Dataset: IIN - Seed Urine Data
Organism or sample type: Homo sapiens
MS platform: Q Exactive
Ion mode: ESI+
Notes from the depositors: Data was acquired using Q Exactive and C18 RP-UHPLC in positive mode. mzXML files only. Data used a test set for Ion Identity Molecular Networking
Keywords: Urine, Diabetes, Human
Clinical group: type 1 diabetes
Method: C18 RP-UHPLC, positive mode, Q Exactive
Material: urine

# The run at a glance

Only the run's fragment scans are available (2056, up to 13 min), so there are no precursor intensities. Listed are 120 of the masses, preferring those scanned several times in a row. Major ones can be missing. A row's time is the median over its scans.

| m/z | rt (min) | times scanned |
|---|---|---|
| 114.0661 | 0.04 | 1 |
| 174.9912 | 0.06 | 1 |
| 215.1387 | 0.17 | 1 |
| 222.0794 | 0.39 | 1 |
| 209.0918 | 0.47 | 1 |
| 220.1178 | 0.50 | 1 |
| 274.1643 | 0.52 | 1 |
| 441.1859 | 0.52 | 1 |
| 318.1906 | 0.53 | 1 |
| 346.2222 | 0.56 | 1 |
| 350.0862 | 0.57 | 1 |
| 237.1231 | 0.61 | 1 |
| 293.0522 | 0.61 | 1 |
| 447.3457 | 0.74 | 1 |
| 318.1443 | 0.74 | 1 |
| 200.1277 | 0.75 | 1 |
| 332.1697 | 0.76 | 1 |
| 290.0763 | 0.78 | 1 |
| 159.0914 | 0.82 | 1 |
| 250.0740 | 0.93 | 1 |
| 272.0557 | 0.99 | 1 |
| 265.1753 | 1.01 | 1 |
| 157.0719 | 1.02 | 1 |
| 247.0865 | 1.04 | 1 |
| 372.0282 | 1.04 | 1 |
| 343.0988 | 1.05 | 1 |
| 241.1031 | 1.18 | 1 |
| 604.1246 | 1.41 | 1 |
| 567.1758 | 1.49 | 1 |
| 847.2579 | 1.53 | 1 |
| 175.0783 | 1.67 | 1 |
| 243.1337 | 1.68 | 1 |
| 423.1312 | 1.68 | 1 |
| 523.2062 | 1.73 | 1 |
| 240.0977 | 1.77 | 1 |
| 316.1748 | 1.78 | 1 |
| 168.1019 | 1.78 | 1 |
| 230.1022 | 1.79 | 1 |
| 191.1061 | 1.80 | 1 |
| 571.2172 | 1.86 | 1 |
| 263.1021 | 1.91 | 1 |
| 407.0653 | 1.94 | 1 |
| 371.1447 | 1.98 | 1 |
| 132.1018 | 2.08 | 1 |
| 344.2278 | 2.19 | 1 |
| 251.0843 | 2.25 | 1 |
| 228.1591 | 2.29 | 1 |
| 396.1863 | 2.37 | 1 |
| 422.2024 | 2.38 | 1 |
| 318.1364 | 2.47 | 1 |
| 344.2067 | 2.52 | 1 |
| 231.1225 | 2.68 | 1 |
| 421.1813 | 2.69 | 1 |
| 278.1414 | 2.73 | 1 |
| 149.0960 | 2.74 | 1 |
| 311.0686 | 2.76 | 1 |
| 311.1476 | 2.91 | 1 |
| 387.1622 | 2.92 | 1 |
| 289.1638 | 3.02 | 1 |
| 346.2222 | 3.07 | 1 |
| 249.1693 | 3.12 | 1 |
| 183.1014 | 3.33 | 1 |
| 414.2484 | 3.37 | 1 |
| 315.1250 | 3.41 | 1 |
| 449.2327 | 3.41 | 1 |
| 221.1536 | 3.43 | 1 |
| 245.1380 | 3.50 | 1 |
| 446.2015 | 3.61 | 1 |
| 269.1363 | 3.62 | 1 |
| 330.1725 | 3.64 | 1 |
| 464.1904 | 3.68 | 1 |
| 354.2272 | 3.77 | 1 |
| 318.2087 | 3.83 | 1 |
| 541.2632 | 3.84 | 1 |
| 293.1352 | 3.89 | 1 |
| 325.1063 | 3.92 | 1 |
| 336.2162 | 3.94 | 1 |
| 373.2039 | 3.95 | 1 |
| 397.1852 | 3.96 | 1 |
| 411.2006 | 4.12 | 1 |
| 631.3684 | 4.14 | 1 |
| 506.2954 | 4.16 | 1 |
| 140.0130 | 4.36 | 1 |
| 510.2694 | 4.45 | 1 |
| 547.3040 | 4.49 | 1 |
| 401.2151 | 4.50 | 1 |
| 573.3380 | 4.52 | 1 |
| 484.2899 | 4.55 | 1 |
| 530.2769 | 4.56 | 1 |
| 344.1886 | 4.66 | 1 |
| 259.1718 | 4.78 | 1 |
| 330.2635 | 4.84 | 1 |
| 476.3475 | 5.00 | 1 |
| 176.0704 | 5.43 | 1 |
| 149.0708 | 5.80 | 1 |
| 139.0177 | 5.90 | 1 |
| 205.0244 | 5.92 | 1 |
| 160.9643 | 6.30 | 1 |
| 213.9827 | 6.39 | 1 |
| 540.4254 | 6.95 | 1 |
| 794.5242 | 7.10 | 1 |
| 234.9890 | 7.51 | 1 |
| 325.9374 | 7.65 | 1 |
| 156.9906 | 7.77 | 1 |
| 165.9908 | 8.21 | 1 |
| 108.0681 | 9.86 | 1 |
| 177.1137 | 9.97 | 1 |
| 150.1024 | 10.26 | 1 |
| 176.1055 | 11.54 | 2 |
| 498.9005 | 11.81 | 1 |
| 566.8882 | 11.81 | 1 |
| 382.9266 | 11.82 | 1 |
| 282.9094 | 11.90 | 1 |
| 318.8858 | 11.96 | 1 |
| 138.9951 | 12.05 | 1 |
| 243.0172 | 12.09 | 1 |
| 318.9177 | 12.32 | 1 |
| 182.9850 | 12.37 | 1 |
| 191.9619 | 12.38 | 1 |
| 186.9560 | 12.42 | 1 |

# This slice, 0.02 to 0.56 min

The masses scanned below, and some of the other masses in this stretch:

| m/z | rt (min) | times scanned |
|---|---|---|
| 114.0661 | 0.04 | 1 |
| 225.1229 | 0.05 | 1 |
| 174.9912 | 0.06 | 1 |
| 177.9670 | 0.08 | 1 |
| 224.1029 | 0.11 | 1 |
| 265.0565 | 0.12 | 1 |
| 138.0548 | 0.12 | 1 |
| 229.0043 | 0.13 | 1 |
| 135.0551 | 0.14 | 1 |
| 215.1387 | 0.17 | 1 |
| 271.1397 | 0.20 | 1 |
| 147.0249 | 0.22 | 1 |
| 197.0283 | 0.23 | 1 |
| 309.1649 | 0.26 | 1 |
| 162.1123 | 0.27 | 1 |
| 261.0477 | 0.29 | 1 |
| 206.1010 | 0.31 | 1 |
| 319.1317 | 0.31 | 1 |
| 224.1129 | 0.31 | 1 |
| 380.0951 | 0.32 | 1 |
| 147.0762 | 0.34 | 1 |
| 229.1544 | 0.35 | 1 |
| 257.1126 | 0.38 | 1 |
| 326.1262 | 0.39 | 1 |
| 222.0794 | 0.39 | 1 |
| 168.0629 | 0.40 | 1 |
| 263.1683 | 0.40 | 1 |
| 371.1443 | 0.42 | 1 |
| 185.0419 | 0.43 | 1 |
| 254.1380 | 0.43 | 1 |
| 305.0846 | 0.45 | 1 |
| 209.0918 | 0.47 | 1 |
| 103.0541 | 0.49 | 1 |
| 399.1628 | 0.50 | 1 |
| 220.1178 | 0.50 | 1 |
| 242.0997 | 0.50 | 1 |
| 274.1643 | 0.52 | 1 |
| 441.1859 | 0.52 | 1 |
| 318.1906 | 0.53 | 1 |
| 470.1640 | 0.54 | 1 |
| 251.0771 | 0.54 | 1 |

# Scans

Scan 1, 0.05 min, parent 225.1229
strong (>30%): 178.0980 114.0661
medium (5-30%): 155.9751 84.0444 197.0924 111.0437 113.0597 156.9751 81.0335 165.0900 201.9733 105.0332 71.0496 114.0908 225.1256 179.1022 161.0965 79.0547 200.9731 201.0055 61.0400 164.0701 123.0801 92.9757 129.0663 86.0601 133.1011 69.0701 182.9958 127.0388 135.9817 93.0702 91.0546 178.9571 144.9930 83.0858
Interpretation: Tentative composition C11H17N2O3+.

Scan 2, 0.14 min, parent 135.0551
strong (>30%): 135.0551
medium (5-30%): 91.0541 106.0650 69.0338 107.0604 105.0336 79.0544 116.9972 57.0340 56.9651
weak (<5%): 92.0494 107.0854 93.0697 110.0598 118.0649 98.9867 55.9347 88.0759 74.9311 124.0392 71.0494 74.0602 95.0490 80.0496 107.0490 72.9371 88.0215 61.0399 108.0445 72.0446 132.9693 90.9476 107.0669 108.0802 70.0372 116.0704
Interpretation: Composition C7H7N2O+; not identified further.

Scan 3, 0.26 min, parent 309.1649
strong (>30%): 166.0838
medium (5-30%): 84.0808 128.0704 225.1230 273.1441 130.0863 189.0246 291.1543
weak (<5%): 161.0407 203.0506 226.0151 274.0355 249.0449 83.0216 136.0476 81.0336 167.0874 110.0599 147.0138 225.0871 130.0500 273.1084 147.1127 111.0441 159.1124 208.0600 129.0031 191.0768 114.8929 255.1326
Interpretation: [M+H]+ of C12H24N2O7; a weak lead is fructosyl-lysine, NC(CCCCNCC(=O)C(O)C(O)C(O)CO)C(=O)O or something close to it.
Peaks: 291.1543 C12H23N2O6+; 273.1441 C12H21N2O5+; 225.1230 C11H17N2O3+; 130.0863 C6H12NO2+; 128.0704 C6H10NO2+; 84.0808 C5H10N+
Structure candidates for C12H24N2O7 [M+H]+, most likely first: fructosyl-lysine, NC(CCCCNCC(=O)C(O)C(O)C(O)CO)C(=O)O, p=33%; something else, p=67%

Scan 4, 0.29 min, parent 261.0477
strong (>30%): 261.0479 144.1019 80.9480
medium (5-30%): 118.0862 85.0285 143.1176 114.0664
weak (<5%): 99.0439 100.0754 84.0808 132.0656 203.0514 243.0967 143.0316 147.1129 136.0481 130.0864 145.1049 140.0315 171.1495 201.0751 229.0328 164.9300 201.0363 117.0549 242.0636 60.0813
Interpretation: By mass alone: 99.0439 C5H7O2+, 85.0285 C4H5O2+. Commonly read as 85.0285 (the acylcarnitine marker), though other structures fit.

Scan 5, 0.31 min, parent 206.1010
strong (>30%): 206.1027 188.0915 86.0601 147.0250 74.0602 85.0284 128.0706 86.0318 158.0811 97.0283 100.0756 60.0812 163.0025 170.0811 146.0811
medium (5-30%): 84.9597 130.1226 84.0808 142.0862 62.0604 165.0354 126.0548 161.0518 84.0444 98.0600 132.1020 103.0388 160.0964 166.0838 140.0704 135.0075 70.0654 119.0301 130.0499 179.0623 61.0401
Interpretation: Tentative composition C8H16NO5+. A better scan would help confirm this.
Peaks: 206.1027 C8H16NO5+ (precursor); 188.0915 C8H14NO4+; 170.0811 C8H12NO3+; 160.0964 C7H14NO3+; 158.0811 C7H12NO3+; 146.0811 C6H12NO3+; 142.0862 C7H12NO2+; 140.0704 C7H10NO2+; 132.1020 C6H14NO2+; 130.0499 C5H8NO3+; 128.0706 C6H10NO2+; 126.0548 C6H8NO2+; 103.0388 C4H7O3+; 100.0756 C5H10NO+; 98.0600 C5H8NO+; 97.0283 C5H5O2+; 86.0601 C4H8NO+; 85.0284 C4H5O2+; 84.0808 C5H10N+; 84.0444 C4H6NO+; 74.0602 C3H8NO+; 70.0654 C4H8N+; 62.0604 C2H8NO+; 60.0812 C3H10N+

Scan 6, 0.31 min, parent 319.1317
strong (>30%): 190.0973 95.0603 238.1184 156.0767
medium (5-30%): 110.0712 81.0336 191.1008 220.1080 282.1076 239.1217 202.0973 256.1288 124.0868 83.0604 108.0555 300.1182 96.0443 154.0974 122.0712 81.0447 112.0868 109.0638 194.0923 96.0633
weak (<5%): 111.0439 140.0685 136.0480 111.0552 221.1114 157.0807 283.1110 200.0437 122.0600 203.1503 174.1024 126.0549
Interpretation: Tentative composition C16H20ClN4O+.
Peaks: 202.0973 C11H12N3O+; 190.0973 C10H12N3O+; 154.0974 C7H12N3O+; 124.0868 C6H10N3+; 122.0712 C6H8N3+; 112.0868 C5H10N3+; 111.0552 C5H7N2O+; 110.0712 C5H8N3+; 108.0555 C5H6N3+; 96.0443 C5H6NO+; 95.0603 C5H7N2+; 83.0604 C4H7N2+; 81.0447 C4H5N2+; 81.0336 C5H5O+

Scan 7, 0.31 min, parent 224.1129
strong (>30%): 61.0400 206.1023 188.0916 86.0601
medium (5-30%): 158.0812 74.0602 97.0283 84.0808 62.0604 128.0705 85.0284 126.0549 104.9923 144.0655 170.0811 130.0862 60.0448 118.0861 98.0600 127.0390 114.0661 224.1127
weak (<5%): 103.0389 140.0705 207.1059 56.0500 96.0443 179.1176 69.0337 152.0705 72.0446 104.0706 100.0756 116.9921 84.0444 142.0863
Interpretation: C8H18NO6+; most likely C8H17NO6 as [M+H]+. No structure assigned. Class: Organooxygen compounds.
Peaks: 224.1127 C8H18NO6+ (precursor); 206.1023 C8H16NO5+; 188.0916 C8H14NO4+; 170.0811 C8H12NO3+; 158.0812 C7H12NO3+; 144.0655 C6H10NO3+; 140.0705 C7H10NO2+; 130.0862 C6H12NO2+; 128.0705 C6H10NO2+; 127.0390 C6H7O3+; 126.0549 C6H8NO2+; 118.0861 C5H12NO2+; 103.0389 C4H7O3+; 98.0600 C5H8NO+; 97.0283 C5H5O2+; 86.0601 C4H8NO+; 85.0284 C4H5O2+; 84.0808 C5H10N+; 74.0602 C3H8NO+; 62.0604 C2H8NO+; 60.0448 C2H6NO+

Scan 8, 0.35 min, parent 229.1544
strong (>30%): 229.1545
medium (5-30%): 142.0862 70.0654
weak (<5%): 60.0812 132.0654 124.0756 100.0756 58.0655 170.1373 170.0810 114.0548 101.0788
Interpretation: [M]+ of C11H21N2O3, probably Tmap, CC(C(=O)N1CCCC1C(=O)[O-])[N+](C)(C)C. Class: Carboxylic acids and derivatives.
Peaks: 229.1545 C11H21N2O3+ (precursor); 170.0810 C8H12NO3+; 142.0862 C7H12NO2+; 132.0654 C5H10NO3+; 124.0756 C7H10NO+; 114.0548 C5H8NO2+; 100.0756 C5H10NO+; 70.0654 C4H8N+ pyrrolinium (proline/pyrrolidine immonium); 60.0812 C3H10N+ protonated trimethylamine; 58.0655 C3H8N+
Structure candidates for C11H20N2O3 [M]+, most likely first: Tmap, CC(C(=O)N1CCCC1C(=O)[O-])[N+](C)(C)C, p=70%; something else, p=30%

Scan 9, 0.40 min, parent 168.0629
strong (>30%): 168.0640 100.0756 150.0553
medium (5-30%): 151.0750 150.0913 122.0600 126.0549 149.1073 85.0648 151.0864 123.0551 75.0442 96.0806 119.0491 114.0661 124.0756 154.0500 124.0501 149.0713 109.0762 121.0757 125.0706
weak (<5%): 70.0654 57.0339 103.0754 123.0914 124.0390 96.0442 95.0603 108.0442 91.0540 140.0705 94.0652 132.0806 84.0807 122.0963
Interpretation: Composition C6H11NNaO3+; not identified further. Another ion of the same compound would help confirm this.

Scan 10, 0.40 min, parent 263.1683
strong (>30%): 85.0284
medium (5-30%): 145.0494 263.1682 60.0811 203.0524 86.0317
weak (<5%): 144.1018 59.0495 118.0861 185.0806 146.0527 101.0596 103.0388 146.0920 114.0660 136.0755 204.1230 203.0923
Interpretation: Tentative composition C12H24NO5+. What was isolated is the M+1 isotope of that ion.

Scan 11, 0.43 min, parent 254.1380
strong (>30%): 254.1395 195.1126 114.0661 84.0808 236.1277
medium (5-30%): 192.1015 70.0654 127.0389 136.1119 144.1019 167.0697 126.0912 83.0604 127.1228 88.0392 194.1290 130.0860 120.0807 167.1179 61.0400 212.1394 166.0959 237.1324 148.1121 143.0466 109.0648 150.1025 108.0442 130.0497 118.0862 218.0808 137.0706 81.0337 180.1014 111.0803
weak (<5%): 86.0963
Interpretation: Tentative composition C13H20NO4+. A better scan would help confirm this.
Peaks: 254.1395 C13H20NO4+ (precursor); 236.1277 C13H18NO3+; 194.1290 C12H18O2+•; 192.1015 C11H14NO2+; 180.1014 C10H14NO2+; 167.0697 C9H11O3+; 148.1121 C10H14N+; 144.1019 C7H14NO2+; 136.1119 C9H14N+; 130.0860 C6H12NO2+; 130.0497 C5H8NO3+; 127.0389 C6H7O3+; 126.0912 C7H12NO+; 120.0807 C8H10N+; 118.0862 C5H12NO2+; 111.0803 C7H11O+; 109.0648 C7H9O+; 108.0442 C6H6NO+; 88.0392 C3H6NO2+; 86.0963 C5H12N+; 84.0808 C5H10N+; 81.0337 C5H5O+; 70.0654 C4H8N+

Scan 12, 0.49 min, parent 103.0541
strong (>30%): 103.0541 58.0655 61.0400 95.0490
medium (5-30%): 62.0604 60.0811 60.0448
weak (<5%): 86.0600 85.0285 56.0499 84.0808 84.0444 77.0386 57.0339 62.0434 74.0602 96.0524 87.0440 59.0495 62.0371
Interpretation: Unassigned.

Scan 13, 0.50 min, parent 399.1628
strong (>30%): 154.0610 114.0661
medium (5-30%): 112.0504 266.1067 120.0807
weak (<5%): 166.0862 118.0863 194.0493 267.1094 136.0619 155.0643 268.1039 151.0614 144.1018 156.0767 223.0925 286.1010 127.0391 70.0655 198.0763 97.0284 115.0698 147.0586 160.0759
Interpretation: Tentative formulas, best first: C15H23N6O7+ 0.15. By mass alone: 154.0610 C6H8N3O2+, 120.0807 C8H10N+, 114.0661 C4H8N3O+, 112.0504 C4H6N3O+.

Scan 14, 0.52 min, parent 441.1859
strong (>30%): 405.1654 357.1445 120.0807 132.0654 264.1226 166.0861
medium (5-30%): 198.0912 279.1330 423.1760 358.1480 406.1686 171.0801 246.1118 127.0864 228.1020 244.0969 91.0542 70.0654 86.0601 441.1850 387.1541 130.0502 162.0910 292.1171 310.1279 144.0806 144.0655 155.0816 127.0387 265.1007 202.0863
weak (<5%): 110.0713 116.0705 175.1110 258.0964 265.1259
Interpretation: C20H29N2O9+; most likely C20H28N2O9 as [M+H]+. No structure assigned. Class: Carboxylic acids and derivatives.
Peaks: 441.1850 C20H29N2O9+ (precursor); 423.1760 C20H27N2O8+; 405.1654 C20H25N2O7+; 387.1541 C20H23N2O6+; 357.1445 C19H21N2O5+; 310.1279 C15H20NO6+; 292.1171 C15H18NO5+; 279.1330 C14H19N2O4+; 264.1226 C14H18NO4+; 258.0964 C11H16NO6+; 246.1118 C14H16NO3+; 244.0969 C14H14NO3+; 228.1020 C14H14NO2+; 202.0863 C12H12NO2+; 198.0912 C13H12NO+; 175.1110 C12H15O+; 171.0801 C12H11O+; 166.0861 C9H12NO2+; 162.0910 C10H12NO+; 155.0816 C7H11N2O2+; 144.0806 C10H10N+; 144.0655 C6H10NO3+; 132.0654 C5H10NO3+; 130.0502 C5H8NO3+; 127.0864 C6H11N2O+; 127.0387 C6H7O3+; 120.0807 C8H10N+; 116.0705 C5H10NO2+; 91.0542 C7H7+; 86.0601 C4H8NO+; 70.0654 C4H8N+
Structure candidates for C20H28N2O9 [M+H]+, most likely first: O=C(CNC(Cc1ccccc1)C(=O)N1CC(O)CC1C(=O)O)C(O)C(O)C(O)CO (in silico), p=19%; something else, p=81%

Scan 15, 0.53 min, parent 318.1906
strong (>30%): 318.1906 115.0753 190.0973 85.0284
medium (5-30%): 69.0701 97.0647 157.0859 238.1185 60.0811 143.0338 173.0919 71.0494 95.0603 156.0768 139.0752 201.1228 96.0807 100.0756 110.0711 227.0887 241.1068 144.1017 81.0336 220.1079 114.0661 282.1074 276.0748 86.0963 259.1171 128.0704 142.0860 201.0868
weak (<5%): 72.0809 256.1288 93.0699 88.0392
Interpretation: Lipid: CAR 8:1;O2 (C15H27NO6, [M+H]+). Only the carbons, unsaturation and extra oxygens of the chain are known.
Peaks: 318.1906 C15H28NO6+ (precursor); 259.1171 C12H19O6+; 241.1068 C12H17O5+; 157.0859 C8H13O3+; 144.1017 C7H14NO2+; 143.0338 C6H7O4+; 142.0860 C7H12NO2+; 139.0752 C8H11O2+; 128.0704 C6H10NO2+; 115.0753 C6H11O2+; 100.0756 C5H10NO+; 97.0647 C6H9O+; 96.0807 C6H10N+; 93.0699 C7H9+; 88.0392 C3H6NO2+; 86.0963 C5H12N+; 85.0284 C4H5O2+; 81.0336 C5H5O+; 72.0809 C4H10N+; 71.0494 C4H7O+; 69.0701 C5H9+; 60.0811 C3H10N+

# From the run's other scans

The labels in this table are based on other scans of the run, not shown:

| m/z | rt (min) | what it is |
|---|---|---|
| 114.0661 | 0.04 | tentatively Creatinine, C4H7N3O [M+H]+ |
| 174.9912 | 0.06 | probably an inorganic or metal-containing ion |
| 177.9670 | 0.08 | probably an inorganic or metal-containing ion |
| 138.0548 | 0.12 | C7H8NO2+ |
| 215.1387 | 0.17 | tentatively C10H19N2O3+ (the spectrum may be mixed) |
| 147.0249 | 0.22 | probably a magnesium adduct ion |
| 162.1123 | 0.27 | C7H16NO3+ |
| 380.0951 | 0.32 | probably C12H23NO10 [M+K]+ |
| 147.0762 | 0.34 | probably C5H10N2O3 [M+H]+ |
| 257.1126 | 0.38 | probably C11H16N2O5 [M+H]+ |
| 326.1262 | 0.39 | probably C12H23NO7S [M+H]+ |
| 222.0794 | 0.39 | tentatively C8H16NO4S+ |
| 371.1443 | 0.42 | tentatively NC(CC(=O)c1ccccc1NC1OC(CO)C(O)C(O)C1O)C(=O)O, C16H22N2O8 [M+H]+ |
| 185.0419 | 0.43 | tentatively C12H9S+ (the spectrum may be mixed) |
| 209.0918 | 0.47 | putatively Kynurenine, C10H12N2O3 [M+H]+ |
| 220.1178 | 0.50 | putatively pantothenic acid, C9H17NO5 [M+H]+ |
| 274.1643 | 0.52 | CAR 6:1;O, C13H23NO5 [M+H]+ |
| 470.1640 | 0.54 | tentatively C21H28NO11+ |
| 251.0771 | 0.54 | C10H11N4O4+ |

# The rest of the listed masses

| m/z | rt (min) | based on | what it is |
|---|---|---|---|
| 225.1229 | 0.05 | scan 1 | tentatively C11H17N2O3+ |
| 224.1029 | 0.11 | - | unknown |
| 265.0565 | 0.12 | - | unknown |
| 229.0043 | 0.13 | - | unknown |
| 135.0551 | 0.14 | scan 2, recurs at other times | probably C7H7N2O+ (perhaps background, or a peak's tail) |
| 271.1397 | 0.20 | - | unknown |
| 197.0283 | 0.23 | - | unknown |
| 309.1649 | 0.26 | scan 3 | tentatively fructosyl-lysine or an isomer, C12H24N2O7 [M+H]+ |
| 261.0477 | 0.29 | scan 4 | unknown |
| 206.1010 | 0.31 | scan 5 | tentatively C8H16NO5+ |
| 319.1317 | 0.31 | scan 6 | tentatively C16H20ClN4O+ |
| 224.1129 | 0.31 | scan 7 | probably C8H17NO6 [M+H]+ |
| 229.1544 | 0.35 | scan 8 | likely Tmap, C11H21N2O3 [M]+ |
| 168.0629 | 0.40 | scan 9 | probably C6H11NNaO3+ |
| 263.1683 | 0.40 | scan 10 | perhaps an isotope peak of C12H24NO5+ |
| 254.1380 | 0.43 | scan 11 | tentatively C13H20NO4+ |
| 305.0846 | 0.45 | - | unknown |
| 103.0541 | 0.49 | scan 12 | unknown |
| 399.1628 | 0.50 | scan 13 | unknown |
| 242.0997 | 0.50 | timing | probably [M+Na]+ of the molecule that gives 220.1178 (putatively pantothenic acid) |
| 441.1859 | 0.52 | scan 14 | probably C20H28N2O9 [M+H]+ |
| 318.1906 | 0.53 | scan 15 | CAR 8:1;O2, C15H27NO6 [M+H]+ |

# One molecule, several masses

- At 0.50 min, 2 masses probably come from one molecule, putatively pantothenic acid (C9H17NO5): 220.1178 [M+H]+ and 242.0997 [M+Na]+.